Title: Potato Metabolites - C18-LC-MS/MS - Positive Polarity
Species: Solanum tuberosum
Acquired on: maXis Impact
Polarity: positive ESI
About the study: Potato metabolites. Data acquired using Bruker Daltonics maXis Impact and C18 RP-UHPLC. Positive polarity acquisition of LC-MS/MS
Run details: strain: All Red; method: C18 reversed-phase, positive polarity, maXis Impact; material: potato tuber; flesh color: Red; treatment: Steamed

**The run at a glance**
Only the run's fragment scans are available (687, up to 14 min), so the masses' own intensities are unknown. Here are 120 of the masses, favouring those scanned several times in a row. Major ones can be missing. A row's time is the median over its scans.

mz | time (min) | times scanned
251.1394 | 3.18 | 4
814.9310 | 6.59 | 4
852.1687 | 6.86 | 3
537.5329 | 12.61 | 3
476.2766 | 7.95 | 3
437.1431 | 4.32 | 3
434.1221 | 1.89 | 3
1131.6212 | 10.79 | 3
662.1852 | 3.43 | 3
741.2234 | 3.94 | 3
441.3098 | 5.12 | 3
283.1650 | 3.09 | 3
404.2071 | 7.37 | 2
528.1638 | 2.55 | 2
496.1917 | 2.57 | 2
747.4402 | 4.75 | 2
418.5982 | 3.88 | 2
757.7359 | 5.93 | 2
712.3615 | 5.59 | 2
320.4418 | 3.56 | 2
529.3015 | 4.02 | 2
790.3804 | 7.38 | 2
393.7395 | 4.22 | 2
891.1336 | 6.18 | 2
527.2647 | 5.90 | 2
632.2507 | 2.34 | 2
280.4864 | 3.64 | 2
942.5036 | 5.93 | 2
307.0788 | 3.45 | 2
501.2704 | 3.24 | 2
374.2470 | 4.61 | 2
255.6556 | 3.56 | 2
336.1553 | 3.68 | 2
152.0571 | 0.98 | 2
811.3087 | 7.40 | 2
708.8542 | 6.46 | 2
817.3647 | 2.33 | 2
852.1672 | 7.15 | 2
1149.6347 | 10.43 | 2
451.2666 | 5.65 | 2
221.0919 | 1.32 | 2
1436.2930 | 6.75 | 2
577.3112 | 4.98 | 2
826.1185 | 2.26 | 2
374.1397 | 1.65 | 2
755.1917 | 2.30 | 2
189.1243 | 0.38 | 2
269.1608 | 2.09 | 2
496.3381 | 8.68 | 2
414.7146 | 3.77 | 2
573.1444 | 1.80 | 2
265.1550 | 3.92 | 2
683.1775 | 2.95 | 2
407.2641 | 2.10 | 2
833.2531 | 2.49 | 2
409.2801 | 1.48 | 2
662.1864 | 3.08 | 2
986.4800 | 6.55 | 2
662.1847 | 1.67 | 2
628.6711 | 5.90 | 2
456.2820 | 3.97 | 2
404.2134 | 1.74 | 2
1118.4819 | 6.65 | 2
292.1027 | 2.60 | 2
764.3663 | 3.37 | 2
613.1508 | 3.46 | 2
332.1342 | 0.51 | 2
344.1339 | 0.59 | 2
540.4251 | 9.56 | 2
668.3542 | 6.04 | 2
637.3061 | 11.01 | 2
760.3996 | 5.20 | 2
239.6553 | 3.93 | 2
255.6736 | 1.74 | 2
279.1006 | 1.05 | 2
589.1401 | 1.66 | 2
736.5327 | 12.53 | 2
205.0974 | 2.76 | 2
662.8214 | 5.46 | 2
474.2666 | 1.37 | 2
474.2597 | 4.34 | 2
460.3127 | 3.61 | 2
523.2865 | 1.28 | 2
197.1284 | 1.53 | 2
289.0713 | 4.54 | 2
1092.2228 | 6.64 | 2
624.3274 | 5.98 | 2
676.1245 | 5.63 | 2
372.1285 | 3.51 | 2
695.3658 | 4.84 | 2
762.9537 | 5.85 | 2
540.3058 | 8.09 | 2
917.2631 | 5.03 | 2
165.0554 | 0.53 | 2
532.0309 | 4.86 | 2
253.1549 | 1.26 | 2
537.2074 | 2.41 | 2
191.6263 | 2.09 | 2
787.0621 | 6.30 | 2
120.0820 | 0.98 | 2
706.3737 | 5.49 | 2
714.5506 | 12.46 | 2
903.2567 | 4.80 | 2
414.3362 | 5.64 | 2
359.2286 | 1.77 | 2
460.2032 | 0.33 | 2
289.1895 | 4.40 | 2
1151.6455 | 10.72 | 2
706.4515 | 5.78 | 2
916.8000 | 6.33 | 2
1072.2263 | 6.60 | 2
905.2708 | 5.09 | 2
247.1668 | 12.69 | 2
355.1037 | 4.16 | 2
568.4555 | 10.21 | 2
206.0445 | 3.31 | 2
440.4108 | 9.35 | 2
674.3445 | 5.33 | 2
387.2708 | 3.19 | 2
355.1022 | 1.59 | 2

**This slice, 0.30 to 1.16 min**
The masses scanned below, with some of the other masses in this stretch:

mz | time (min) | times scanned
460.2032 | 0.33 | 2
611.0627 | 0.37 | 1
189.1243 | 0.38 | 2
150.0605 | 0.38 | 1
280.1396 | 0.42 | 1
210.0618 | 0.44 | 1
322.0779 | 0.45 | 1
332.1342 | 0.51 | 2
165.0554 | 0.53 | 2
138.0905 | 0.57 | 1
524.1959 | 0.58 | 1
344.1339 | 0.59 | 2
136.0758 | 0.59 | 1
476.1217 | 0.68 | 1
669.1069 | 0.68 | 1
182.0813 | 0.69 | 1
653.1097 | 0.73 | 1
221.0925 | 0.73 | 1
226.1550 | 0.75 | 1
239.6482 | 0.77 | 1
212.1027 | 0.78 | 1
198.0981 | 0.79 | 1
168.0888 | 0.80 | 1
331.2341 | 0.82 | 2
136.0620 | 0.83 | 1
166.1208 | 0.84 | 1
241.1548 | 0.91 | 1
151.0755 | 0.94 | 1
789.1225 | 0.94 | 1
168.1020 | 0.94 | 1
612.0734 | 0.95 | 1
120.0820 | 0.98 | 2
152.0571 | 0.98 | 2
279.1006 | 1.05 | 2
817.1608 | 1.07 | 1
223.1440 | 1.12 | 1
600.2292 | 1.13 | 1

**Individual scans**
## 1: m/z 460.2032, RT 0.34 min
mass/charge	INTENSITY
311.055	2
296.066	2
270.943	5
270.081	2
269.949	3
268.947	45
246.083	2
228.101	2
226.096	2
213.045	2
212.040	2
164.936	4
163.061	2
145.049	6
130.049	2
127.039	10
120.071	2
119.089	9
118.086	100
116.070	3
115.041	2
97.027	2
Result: Ion formula probably C17H34NO13+. This scan alone may not settle the call.
Annotated peaks:
127.039 C6H7O3+
145.049 C6H9O4+

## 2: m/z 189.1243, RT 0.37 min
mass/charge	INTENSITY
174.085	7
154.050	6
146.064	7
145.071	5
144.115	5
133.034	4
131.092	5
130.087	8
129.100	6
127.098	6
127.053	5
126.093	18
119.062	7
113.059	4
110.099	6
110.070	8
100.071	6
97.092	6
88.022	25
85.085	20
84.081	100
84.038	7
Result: [M+H]+ of C8H16N2O3; best candidate, uncertain: N-alpha-acetyllysine, CC(=O)NC(CCCCN)C(=O)O. Likely class: Carboxylic acids and derivatives.
Chance of each structure for C8H16N2O3 [M+H]+:
N-alpha-acetyllysine, CC(=O)NC(CCCCN)C(=O)O: 56%
other: 44%
Annotated peaks:
84.081 C5H10N+
130.087 C6H12NO2+

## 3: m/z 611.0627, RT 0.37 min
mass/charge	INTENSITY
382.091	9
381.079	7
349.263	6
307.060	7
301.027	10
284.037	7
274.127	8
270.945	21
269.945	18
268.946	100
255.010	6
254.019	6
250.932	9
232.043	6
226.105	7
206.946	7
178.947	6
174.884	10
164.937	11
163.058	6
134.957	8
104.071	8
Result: Low-mass fragments fit 104.071 C4H10NO2+.

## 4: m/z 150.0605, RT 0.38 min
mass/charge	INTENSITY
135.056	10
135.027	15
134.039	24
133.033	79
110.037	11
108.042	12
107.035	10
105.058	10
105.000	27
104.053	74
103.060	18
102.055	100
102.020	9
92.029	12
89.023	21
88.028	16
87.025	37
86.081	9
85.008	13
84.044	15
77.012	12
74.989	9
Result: Mass differences fit NH3 to 133.033. Low-mass fragments fit 102.055 C4H8NO2+.

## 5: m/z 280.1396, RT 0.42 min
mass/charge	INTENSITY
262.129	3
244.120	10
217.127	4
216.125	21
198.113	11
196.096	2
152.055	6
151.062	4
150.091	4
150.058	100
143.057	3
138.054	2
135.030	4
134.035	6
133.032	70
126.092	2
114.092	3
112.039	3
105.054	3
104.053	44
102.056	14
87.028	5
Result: Ion formula probably C11H22NO7+. Some main peaks are unassigned, so the spectrum may be mixed.

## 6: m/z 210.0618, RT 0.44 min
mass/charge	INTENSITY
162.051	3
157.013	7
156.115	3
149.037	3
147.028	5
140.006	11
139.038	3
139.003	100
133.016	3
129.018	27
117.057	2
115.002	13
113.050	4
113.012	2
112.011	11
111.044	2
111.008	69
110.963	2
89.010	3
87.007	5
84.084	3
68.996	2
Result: Likely Citric acid, O=C(O)CC(O)(CC(=O)O)C(=O)O (C6H8O7, [M+NH4]+). Likely class: Carboxylic acids and derivatives.
Chance of each structure for C6H8O7 [M+NH4]+:
Citric acid, O=C(O)CC(O)(CC(=O)O)C(=O)O: 78%
other: 22%
Annotated peaks:
87.007 C3H3O3+
111.008 C5H3O3+
115.002 C4H3O4+
129.018 C5H5O4+
147.028 C5H7O5+
157.013 C6H5O5+

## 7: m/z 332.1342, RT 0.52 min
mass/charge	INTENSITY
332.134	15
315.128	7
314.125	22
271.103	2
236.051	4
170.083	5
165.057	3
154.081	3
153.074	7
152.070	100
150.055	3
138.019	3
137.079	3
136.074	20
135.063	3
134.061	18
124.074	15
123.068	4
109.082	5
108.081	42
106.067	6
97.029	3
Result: [M+H]+ of C14H21NO8; a weak lead is Pyridoxine + O-Hex, Cc1ncc(COC2OC(CO)C(O)C(O)C2O)c(CO)c1O or something close to it. Likely class: Pyridines and derivatives.
Chance of each structure for C14H21NO8 [M+H]+:
Pyridoxine + O-Hex, Cc1ncc(COC2OC(CO)C(O)C(O)C2O)c(CO)c1O: 23%
Cc1ncc(COCC2OC(O)C(O)C(O)C2O)c(CO)c1O: 6%
Cc1ncc(COC2(CO)OC(CO)C(O)C2O)c(CO)c1O: 4%
other: 67%
Annotated peaks:
108.081 C7H10N+
124.074 C7H10NO+
134.061 C8H8NO+
152.070 C8H10NO2+
314.125 C14H20NO7+
332.134 C14H22NO8+ (precursor)

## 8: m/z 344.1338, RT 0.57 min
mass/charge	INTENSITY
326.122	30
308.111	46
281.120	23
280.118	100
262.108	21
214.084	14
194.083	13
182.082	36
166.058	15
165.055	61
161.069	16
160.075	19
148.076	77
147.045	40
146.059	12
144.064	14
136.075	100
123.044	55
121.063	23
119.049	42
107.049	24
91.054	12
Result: [M+H]+ of C15H21NO8; probably N-Fructosyl tyrosine, O=C(O)C(Cc1ccc(O)cc1)NCC1(O)OC(CO)C(O)C1O or a near isomer. Likely class: Carboxylic acids and derivatives.
Chance of each structure for C15H21NO8 [M+H]+:
N-(1-deoxy-fructopyranos-1-yl)-tyrosine betaine, O=C(O)C(Cc1ccc(O)cc1)NCC1(O)OCC(O)C(O)C1O: 16%
N-Fructosyl tyrosine, O=C(O)C(Cc1ccc(O)cc1)NCC1(O)OC(CO)C(O)C1O: 16%
O=C(O)C(Cc1ccc(O)cc1)NCC(=O)C(O)C(O)C(O)CO: 4%
other: 64%
Annotated peaks:
91.054 C7H7+
107.049 C7H7O+
119.049 C8H7O+
121.063 C8H9O+
123.044 C7H7O2+
136.075 C8H10NO+
144.064 C6H10NO3+
146.059 C9H8NO+
147.045 C9H7O2+
148.076 C9H10NO+
160.075 C10H10NO+
165.055 C9H9O3+
182.082 C9H12NO3+
214.084 C13H12NO2+
262.108 C14H16NO4+
280.118 C14H18NO5+
308.111 C15H18NO6+
326.122 C15H20NO7+

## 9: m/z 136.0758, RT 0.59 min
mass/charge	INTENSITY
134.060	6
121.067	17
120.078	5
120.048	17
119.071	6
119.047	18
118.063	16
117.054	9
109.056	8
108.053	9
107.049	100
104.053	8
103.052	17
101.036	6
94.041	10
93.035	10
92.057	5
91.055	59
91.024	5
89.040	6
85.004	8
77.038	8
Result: Composition C8H10NO+; not identified further. This scan alone may not settle the call.
Annotated peaks:
77.038 C6H5+
89.040 C7H5+
91.055 C7H7+
107.049 C7H7O+

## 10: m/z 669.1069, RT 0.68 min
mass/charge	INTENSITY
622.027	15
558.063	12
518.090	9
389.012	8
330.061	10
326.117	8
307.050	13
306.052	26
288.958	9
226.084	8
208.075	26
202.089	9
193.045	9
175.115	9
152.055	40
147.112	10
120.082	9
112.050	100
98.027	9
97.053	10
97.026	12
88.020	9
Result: Ion formula probably C19H27N8O15P2+.
Chance of each structure for C19H26N8O15P2 [M+H]+:
Nc1ccn(C2OC(COP(=O)(O)OC3C(O)C(COP(=O)(O)O)OC3n3cnc4c(=O)[nH]c(N)nc43)C(O)C2O)c(=O)n1: 19%
Nc1ccn(C2OC(COP(=O)(O)OC3C(COP(=O)(O)O)OC(n4cnc5c(O)nc(N)nc54)C3O)C(O)C2O)c(=O)n1: 10%
Nc1ccn(C2OC(COP(=O)(O)OP(=O)(O)OCC3OC(n4cnc5c(=O)[nH]c(N)nc54)C(O)C3O)C(O)C2O)c(=O)n1: 8%
Nc1ccn(C2OC(COP(=O)(O)O)C(OP(=O)(O)OCC3OC(n4cnc5c(=O)[nH]c(N)nc54)C(O)C3O)C2O)c(=O)n1: 7%
Nc1ccn(C2OC(CO)C(OP(=O)(O)OCC3OC(n4cnc5c(=O)[nH]c(N)nc54)C(O)C3OP(=O)(O)O)C2O)c(=O)n1: 7%
other: 49%
Annotated peaks:
112.050 C4H6N3O+
147.112 C6H15N2O2+

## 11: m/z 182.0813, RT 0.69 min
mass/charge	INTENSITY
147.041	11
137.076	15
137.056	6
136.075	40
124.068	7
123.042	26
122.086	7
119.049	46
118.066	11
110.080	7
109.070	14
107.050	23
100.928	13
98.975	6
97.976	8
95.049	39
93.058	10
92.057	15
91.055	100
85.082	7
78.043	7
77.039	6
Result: [M+H]+ of C9H11NO3; best candidate, uncertain: Tyrosine, NC(Cc1ccc(O)cc1)C(=O)O. Likely class: Carboxylic acids and derivatives.
Chance of each structure for C9H11NO3 [M+H]+:
Tyrosine, NC(Cc1ccc(O)cc1)C(=O)O: 59%
other: 41%
Annotated peaks:
77.039 C6H5+
91.055 C7H7+
95.049 C6H7O+
107.050 C7H7O+
118.066 C8H8N+
119.049 C8H7O+
136.075 C8H10NO+

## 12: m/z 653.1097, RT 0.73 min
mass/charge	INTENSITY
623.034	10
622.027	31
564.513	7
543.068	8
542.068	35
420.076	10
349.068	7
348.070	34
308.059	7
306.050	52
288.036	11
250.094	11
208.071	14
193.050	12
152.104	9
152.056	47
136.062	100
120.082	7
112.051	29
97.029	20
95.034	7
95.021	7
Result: [M+H]+ of C19H26N8O14P2; a weak lead is Nc1ccn(C2OC(COP(=O)(O)OC3C(COP(=O)(O)O)OC(n4cnc5c(N)ncnc54)C3O)C(O)C2O)c(=O)n1 or something close to it. Likely class: Pyrimidine nucleotides.
Annotated peaks:
97.029 C5H5O2+
152.104 C4H14N3O3+

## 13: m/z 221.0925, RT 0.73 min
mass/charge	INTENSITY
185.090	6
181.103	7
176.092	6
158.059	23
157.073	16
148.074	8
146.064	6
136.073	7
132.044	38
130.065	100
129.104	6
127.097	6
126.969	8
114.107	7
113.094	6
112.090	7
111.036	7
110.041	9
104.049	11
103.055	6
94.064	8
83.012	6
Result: Ion formula probably C11H13N2O3+.
Annotated peaks:
83.012 C4H3O2+
94.064 C6H8N+
103.055 C8H7+
104.049 C7H6N+
130.065 C9H8N+
132.044 C8H6NO+
158.059 C10H8NO+

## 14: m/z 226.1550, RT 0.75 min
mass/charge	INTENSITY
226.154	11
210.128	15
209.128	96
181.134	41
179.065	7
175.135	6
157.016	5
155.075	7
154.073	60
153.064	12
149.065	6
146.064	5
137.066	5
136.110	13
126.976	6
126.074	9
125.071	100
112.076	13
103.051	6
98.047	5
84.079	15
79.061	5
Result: Likely formula C11H19N3O2 ([M+H]+, ion C11H20N3O2+). Likely class: Carboxylic acids and derivatives.
Chance of each structure for C11H19N3O2 [M+H]+:
NCCCCC1NC(=O)C2CCCN2C1=O: 39%
other: 61%
Annotated peaks:
103.051 C3H7N2O2+
112.076 C6H10NO+
125.071 C6H9N2O+
153.064 C7H9N2O2+
181.134 C10H17N2O+
209.128 C11H17N2O2+
226.154 C11H20N3O2+ (precursor)

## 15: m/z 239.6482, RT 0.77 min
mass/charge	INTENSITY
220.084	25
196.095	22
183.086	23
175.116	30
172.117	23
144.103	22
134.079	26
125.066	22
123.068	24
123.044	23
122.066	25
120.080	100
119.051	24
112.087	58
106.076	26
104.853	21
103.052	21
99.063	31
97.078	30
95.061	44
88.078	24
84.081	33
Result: Not annotated.

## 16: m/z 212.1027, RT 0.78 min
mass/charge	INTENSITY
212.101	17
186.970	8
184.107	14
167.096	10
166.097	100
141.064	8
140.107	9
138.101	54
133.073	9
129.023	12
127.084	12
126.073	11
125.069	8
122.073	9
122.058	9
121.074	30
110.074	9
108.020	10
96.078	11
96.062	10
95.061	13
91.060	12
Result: Likely formula C9H13N3O3 ([M+H]+, ion C9H14N3O3+). Likely class: Carboxylic acids and derivatives.
Annotated peaks:
95.061 C5H7N2+
140.107 C8H14NO+
166.097 C8H12N3O+
184.107 C8H14N3O2+
212.101 C9H14N3O3+ (precursor)

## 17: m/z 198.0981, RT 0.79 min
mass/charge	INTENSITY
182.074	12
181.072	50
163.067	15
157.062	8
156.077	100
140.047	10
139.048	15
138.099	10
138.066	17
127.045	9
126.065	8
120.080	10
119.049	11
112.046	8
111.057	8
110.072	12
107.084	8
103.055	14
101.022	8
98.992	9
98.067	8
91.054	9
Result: [M+H]+ of C7H11N5O2; best candidate, uncertain: Cn1c(CO)cnc(NC(=N)N)c1=O.
Chance of each structure for C7H11N5O2 [M+H]+:
Cn1c(CO)cnc(NC(=N)N)c1=O: 68%
other: 32%
Annotated peaks:
110.072 C5H8N3+
126.065 C5H8N3O+
138.066 C6H8N3O+
156.077 C6H10N3O2+
181.072 C7H9N4O2+

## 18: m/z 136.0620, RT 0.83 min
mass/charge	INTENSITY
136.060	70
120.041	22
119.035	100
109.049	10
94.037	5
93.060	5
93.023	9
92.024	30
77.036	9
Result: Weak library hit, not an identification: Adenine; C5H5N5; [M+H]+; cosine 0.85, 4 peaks. Mass differences fit NH3 to 119.035.

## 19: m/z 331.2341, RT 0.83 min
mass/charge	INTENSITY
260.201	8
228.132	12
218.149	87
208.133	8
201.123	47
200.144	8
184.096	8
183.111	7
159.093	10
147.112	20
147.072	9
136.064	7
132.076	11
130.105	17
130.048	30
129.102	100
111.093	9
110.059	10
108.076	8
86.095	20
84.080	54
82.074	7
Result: [M+H]+ of C15H30N4O4; a weak lead is Lys-Leu-Ala, CC(C)CC(NC(=O)C(N)CCCCN)C(=O)NC(C)C(=O)O or something close to it.
Annotated peaks:
84.080 C5H10N+
86.095 C5H12N+
110.059 C6H8NO+
132.076 C4H10N3O2+
147.112 C6H15N2O2+
159.093 C10H11N2+
183.111 C9H15N2O2+
184.096 C9H14NO3+
200.144 C14H18N+
201.123 C9H17N2O3+
208.133 C12H18NO2+
218.149 C9H20N3O3+

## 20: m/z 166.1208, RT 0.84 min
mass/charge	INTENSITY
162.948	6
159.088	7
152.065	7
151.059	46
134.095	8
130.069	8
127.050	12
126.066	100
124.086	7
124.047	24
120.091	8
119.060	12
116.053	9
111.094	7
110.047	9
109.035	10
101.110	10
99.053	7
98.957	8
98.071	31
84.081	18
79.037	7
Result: Low-mass fragments fit 84.081 C5H10N+. Commonly read as 84.081 (lysine or pipecolate immonium), though other structures fit.

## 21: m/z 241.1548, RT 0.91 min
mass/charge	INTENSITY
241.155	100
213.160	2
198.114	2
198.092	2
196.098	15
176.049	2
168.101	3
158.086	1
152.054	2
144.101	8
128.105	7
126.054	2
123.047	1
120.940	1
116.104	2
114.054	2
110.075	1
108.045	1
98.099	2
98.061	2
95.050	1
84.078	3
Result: Ion formula probably C12H21N2O3+.
Annotated peaks:
95.050 C6H7O+
98.061 C5H8NO+
108.045 C6H6NO+
114.054 C5H8NO2+
126.054 C6H8NO2+
144.101 C7H14NO2+
168.101 C9H14NO2+
196.098 C10H14NO3+
198.114 C10H16NO3+
213.160 C11H21N2O2+
241.155 C12H21N2O3+ (precursor)

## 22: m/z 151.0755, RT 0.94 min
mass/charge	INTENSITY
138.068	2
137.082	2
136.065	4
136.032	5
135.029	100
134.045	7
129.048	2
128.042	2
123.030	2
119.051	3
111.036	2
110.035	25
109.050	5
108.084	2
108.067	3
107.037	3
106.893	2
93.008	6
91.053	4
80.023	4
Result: Composition C9H11O2+; not identified further. Another ion of the same compound would help confirm this. Some main peaks are unassigned, so the spectrum may be mixed.

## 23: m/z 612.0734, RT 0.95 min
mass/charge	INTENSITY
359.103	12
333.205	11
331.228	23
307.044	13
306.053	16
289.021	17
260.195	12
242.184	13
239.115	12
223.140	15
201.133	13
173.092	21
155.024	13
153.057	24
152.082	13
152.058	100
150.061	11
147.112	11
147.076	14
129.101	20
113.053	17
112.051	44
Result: Likely formula C18H23N5O15P2 ([M+H]+, ion C18H24N5O15P2+). This scan alone may not settle the call.
Chance of each structure for C18H23N5O15P2 [M+H]+:
Nc1ccn(C2OC3COP(=O)(O)OC4C(COP(=O)(O)OC3C2O)OC(n2ccc(=O)[nH]c2=O)C4O)c(=O)n1: 8%
Nc1ccn(C2OC(COP(=O)(O)OC3C(CO)OC(n4ccc(=O)[nH]c4=O)C3O)C3OP(=O)(O)OC32)c(=O)n1 (in silico): 4%
other: 88%
Annotated peaks:
112.051 C4H6N3O+
147.076 C5H11N2O3+
147.112 C6H15N2O2+
152.082 C7H10N3O+
173.092 C7H13N2O3+
201.133 C8H17N4O2+

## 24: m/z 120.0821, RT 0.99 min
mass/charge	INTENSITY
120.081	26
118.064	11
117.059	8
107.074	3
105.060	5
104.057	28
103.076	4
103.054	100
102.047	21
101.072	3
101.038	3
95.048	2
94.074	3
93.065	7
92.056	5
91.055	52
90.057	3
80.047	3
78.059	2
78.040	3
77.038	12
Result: Low-mass fragments fit 103.054 C8H7+, 91.055 C7H7+. Commonly read as 91.055 (benzyl or tropylium), though other structures fit.

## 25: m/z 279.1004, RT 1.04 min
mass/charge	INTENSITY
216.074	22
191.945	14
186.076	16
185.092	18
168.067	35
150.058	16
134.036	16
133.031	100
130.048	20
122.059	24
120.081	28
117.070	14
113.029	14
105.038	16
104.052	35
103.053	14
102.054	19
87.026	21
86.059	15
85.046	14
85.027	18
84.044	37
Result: [M+H]+ of C10H18N2O5S; probably gamma-Glutamylmethionine, CSCCC(NC(=O)CCC(N)C(=O)O)C(=O)O or a near isomer. Likely class: Carboxylic acids and derivatives.
Chance of each structure for C10H18N2O5S [M+H]+:
gamma-Glutamylmethionine, CSCCC(NC(=O)CCC(N)C(=O)O)C(=O)O: 45%
other: 55%
Annotated peaks:
84.044 C4H6NO+
85.027 C4H5O2+
86.059 C4H8NO+
87.026 C4H7S+
102.054 C4H8NO2+
103.053 C8H7+
104.052 C4H10NS+
105.038 C4H9OS+
117.070 C9H9+
122.059 C7H8NO+
133.031 C5H9O2S+
150.058 C5H12NO2S+
185.092 C8H13N2O3+
186.076 C8H12NO4+

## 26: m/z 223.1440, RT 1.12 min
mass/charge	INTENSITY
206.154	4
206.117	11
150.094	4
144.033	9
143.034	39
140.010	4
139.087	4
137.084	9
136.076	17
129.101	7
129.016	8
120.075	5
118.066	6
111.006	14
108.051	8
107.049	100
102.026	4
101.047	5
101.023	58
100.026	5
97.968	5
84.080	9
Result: Ion formula probably C12H19N2O2+.
Annotated peaks:
84.080 C5H10N+
107.049 C7H7O+
118.066 C8H8N+
136.076 C8H10NO+
206.117 C12H16NO2+

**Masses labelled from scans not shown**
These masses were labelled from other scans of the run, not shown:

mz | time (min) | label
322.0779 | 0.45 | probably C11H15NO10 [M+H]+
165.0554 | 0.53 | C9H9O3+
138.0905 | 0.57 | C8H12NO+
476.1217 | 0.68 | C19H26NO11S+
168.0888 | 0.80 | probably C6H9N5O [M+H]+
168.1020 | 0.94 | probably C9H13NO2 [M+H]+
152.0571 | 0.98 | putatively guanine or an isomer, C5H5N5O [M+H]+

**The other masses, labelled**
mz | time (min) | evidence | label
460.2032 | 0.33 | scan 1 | tentatively C17H34NO13+
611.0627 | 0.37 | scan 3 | no label
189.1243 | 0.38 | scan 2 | tentatively N-alpha-acetyllysine, C8H16N2O3 [M+H]+
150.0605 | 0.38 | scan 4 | no label
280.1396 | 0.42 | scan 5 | tentatively C11H22NO7+ (the spectrum may be mixed)
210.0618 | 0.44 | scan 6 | likely Citric acid, C6H8O7 [M+NH4]+
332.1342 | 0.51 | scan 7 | tentatively Pyridoxine + O-Hex or an isomer, C14H21NO8 [M+H]+
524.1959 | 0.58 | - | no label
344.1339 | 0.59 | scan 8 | likely N-Fructosyl tyrosine or an isomer, C15H21NO8 [M+H]+
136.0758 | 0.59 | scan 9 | probably C8H10NO+
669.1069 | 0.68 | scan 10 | tentatively C19H27N8O15P2+
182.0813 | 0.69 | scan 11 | tentatively Tyrosine, C9H11NO3 [M+H]+
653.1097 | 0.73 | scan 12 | tentatively Nc1ccn(C2OC(COP(=O)(O)OC3C(COP(=O)(O)O)OC(n4cnc5c(N)ncnc54)C3O)C(O)C2O)c(=O)n1 or an isomer, C19H26N8O14P2 [M+H]+
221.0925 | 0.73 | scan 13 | tentatively C11H13N2O3+
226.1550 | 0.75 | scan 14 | probably C11H19N3O2 [M+H]+
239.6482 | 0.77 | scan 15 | no label
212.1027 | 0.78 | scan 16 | probably C9H13N3O3 [M+H]+
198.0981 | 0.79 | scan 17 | tentatively Cn1c(CO)cnc(NC(=N)N)c1=O, C7H11N5O2 [M+H]+
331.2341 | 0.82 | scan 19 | tentatively Lys-Leu-Ala or an isomer, C15H30N4O4 [M+H]+
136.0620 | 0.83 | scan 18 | no label
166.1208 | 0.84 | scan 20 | no label
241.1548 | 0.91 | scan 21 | tentatively C12H21N2O3+
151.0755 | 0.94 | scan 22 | probably C9H11O2+ (the spectrum may be mixed)
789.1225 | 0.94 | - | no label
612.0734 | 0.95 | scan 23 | probably C18H23N5O15P2 [M+H]+
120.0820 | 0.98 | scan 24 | no label
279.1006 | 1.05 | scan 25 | likely gamma-Glutamylmethionine or an isomer, C10H18N2O5S [M+H]+
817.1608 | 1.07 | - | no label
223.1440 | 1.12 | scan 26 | tentatively C12H19N2O2+
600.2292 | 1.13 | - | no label